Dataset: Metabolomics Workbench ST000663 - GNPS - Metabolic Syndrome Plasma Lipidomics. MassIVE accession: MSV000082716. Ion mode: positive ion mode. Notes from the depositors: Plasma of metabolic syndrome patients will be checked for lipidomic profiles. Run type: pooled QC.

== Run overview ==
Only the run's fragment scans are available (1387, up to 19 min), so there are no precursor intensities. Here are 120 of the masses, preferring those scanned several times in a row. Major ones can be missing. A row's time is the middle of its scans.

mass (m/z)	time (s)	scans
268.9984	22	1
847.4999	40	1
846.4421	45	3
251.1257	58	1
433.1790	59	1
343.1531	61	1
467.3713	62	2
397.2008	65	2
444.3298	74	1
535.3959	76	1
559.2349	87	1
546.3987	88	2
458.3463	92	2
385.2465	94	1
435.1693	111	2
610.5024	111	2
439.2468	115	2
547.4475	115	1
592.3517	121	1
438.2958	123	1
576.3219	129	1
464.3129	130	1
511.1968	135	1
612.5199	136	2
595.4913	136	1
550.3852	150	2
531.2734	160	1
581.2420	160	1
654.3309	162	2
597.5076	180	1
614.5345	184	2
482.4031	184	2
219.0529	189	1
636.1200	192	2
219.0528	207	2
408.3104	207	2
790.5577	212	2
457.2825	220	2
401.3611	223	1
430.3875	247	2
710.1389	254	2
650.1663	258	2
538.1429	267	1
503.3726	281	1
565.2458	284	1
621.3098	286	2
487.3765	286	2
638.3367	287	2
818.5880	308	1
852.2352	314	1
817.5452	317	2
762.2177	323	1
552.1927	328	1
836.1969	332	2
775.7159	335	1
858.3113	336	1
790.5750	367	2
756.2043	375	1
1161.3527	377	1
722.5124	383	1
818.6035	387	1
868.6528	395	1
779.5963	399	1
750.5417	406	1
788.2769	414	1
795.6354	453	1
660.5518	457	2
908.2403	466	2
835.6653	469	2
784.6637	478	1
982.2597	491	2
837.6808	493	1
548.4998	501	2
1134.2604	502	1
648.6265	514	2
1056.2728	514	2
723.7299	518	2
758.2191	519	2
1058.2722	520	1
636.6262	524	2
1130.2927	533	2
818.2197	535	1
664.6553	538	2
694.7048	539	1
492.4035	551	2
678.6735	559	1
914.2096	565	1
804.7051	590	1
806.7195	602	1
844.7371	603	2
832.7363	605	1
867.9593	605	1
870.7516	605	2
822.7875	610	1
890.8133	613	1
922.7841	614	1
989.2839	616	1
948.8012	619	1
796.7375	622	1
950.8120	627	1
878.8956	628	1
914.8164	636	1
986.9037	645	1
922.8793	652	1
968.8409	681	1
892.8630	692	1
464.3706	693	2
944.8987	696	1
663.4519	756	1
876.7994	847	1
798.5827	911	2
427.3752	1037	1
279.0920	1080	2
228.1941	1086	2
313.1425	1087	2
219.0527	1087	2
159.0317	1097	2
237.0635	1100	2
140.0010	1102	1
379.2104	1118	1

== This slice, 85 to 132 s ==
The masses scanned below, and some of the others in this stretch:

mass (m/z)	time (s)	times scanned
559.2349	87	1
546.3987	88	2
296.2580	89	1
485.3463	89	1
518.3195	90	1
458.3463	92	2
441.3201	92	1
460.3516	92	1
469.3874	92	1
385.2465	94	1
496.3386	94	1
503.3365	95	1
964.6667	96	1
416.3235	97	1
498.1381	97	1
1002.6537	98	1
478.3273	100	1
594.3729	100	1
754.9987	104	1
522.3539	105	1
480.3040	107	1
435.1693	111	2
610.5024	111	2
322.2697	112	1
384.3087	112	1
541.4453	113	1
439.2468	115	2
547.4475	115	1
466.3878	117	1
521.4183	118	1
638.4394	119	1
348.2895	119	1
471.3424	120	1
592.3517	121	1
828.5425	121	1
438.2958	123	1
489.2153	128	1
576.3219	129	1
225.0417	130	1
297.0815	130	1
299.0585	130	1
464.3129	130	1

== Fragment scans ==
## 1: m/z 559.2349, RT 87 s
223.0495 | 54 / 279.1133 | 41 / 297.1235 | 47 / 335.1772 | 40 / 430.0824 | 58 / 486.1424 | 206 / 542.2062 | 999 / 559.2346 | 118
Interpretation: Tentative formulas, best first: C34H31N4O4+, score 0.11.

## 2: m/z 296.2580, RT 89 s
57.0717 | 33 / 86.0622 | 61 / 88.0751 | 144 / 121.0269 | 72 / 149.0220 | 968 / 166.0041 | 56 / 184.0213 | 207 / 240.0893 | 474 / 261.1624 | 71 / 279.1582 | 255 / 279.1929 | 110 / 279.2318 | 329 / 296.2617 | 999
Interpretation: Losses from the precursor: NH3 to 279.2318. Small ions: 88.0751 C4H10NO+.

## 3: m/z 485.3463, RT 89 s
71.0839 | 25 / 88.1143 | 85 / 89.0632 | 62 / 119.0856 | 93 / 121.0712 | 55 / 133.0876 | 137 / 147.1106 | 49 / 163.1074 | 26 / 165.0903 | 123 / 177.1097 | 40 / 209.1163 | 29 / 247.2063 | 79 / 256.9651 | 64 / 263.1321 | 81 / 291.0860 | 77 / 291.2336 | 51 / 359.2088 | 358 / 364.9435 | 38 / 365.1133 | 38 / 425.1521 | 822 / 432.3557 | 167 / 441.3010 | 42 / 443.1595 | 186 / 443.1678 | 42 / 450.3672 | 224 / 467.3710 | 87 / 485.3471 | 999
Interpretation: Assigned ions: 247.2063 C17H27O+, 165.0903 C10H13O2+, 119.0856 C9H11+. Ion formula probably C27H49O7+.

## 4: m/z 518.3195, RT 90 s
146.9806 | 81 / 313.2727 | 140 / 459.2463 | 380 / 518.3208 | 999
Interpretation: Losses from the precursor: C3H9N to 459.2463. A weak lead: LPC 16:0, C24H50NO7P, [M+Na]+. (p = 0.64)

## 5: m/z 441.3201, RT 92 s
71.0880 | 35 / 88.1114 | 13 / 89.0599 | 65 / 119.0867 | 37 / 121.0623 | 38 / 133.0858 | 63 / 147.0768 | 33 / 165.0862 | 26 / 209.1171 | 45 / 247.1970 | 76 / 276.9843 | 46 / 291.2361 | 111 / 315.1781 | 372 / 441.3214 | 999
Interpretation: Ion C25H45O6+, likely [M+H]+ of C25H44O6; structure open. A better scan would help confirm this. (p = 0.91)

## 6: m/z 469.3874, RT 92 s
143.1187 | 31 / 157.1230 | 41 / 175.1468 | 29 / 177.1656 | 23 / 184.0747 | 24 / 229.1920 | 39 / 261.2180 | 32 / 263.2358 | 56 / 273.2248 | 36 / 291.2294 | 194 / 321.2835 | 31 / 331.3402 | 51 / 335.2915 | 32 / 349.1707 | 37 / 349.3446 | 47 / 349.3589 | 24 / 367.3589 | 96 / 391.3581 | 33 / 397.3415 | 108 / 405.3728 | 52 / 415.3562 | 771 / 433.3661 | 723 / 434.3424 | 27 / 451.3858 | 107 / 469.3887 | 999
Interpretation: Losses from the precursor: 2 H2O to 433.3661, 3 H2O to 415.3562. Ion C28H53O5+, likely [M+H]+ of C28H52O5; structure open. (p = 0.86)

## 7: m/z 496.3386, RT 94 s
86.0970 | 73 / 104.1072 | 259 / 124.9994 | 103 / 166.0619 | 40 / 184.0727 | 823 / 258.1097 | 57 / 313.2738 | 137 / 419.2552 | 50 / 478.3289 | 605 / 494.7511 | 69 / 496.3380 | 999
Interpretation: Comes out with scan 4, and the two masses fit one molecule, C24H50NO7P, as [M+Na]+ there and [M+H]+ here. Fragments are those of a lysophosphatidylcholine. Mass fits LPC 16:0, C24H50NO7P, as [M+H]+.

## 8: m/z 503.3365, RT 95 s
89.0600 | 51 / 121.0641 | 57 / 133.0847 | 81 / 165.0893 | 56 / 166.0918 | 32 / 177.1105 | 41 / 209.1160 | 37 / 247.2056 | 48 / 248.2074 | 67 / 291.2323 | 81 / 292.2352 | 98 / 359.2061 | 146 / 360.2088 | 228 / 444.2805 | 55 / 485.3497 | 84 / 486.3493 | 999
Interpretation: Ion C30H47O6+, likely [M+H]+ of C30H46O6; structure open.

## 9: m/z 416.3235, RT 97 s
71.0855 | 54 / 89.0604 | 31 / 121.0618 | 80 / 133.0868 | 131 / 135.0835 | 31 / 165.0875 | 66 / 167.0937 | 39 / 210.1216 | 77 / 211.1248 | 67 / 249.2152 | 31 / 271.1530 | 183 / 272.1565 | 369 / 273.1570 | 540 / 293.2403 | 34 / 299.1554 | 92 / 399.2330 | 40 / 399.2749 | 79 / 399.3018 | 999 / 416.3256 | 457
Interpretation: Small ions: 133.0868 C6H13O3+, 71.0855 C5H11+.

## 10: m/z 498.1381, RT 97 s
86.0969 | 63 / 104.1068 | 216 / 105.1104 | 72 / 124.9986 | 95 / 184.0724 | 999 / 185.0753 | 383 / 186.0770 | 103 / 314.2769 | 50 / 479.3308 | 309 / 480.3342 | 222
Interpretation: Small ions: 104.1068 C5H14NO+, 86.0969 C5H12N+. Commonly read as 104.1068 (choline), though other structures fit.

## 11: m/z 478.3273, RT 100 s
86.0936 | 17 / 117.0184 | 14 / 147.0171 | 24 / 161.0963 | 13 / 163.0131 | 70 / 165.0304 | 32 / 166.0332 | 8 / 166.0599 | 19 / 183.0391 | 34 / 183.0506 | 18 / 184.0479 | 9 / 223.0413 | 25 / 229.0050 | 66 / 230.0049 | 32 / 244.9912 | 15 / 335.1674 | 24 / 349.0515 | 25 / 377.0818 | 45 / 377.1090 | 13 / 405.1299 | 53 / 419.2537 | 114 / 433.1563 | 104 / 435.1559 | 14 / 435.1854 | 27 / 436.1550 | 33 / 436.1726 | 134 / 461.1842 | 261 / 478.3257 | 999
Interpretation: Losses from the precursor: C3H9N to 419.2537. Ion formula probably C24H49NO6P+. Another ion of the same compound would help confirm this.

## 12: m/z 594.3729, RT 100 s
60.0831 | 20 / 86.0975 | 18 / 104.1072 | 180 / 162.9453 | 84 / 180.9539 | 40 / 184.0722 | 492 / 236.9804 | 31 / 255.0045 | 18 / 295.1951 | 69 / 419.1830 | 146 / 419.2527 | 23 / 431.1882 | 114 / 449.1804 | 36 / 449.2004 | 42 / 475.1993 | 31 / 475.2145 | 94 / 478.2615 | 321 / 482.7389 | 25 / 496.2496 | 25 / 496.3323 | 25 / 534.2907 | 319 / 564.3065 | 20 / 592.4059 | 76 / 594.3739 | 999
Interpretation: A weak lead: PC 21:1;O, C29H56NO9P, [M+H]+.

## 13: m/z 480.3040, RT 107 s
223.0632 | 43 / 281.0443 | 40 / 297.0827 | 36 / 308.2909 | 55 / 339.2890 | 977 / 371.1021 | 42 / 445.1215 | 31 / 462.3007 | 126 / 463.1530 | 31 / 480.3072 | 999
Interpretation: A weak lead: LPE 18:1, C23H46NO7P, [M+H]+. A better scan would help confirm this. (p = 0.68)

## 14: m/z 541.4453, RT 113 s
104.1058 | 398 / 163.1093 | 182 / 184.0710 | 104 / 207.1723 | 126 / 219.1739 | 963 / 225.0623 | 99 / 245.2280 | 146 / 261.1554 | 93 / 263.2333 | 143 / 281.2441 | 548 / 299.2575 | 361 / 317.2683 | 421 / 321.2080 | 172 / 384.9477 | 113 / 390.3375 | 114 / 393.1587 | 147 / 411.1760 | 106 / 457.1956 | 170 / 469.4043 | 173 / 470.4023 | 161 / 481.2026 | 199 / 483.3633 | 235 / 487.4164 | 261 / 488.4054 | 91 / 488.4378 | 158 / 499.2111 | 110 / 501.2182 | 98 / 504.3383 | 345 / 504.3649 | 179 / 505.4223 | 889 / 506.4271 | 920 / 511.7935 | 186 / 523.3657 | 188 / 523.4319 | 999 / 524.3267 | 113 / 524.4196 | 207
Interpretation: Losses from the precursor: 3 H2O to 487.4164. Peaks explained: 523.4319 C32H59O5+, 505.4223 C32H57O4+, 487.4164 C32H55O3+, 317.2683 C18H37O4+, 299.2575 C18H35O3+, 219.1739 C15H23O+. Ion formula probably C32H61O6+.

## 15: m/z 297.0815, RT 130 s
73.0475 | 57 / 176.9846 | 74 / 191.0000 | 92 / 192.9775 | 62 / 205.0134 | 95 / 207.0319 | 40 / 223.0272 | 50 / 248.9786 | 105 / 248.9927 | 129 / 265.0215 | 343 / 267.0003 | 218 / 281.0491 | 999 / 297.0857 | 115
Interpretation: Reads as siloxane background ion. (p = 0.95)

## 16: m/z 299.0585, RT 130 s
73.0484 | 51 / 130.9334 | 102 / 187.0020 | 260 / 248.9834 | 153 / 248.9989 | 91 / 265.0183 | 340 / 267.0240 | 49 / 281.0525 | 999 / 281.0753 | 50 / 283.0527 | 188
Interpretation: Reads as siloxane background ion. (p = 0.95)

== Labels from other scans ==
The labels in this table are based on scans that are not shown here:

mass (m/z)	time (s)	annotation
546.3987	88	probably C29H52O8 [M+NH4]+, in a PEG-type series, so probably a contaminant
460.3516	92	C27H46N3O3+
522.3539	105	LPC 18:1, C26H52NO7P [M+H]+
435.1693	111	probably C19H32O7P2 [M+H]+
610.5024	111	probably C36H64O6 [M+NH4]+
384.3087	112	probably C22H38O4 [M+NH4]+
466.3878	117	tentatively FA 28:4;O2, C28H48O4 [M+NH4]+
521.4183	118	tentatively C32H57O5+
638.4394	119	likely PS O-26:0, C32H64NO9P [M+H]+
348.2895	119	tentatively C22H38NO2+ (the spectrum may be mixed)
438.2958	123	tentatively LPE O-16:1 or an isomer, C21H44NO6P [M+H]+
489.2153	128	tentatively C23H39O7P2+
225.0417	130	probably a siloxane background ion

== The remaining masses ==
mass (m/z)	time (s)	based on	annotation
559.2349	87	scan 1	not assigned
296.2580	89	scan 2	not assigned
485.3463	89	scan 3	tentatively C27H49O7+
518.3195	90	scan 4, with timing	probably [M+Na]+ of the molecule that gives 496.3386 (LPC 16:0)
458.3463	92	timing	probably [M+NH4]+ of the molecule that gives 441.3201 (C25H44O6)
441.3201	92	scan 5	probably C25H44O6 [M+H]+
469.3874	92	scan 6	probably C28H52O5 [M+H]+
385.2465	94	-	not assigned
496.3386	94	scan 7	LPC 16:0, C24H50NO7P [M+H]+
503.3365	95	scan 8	probably C30H46O6 [M+H]+
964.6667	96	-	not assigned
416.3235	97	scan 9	not assigned
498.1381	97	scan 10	not assigned
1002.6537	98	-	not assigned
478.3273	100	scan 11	tentatively C24H49NO6P+
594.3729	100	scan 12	tentatively PC 21:1;O, C29H56NO9P [M+H]+
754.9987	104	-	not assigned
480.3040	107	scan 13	tentatively LPE 18:1, C23H46NO7P [M+H]+
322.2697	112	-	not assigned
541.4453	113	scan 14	tentatively C32H61O6+
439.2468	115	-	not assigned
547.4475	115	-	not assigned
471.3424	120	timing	probably [M+Na]+ of the molecule that gives 466.3878 (tentatively FA 28:4;O2)
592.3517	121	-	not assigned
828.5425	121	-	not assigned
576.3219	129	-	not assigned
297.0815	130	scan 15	probably a siloxane background ion
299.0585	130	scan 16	probably a siloxane background ion
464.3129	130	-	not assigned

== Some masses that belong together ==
- At 92 s, 2 masses probably come from one molecule, C25H44O6: 441.3201 [M+H]+ and 458.3463 [M+NH4]+.
- At 94 s, 2 masses probably come from one molecule, LPC 16:0 (C24H50NO7P): 496.3386 [M+H]+ and 518.3195 [M+Na]+.
- At 117 s, 2 masses probably come from one molecule, tentatively FA 28:4;O2 (C28H48O4): 466.3878 [M+NH4]+ and 471.3424 [M+Na]+.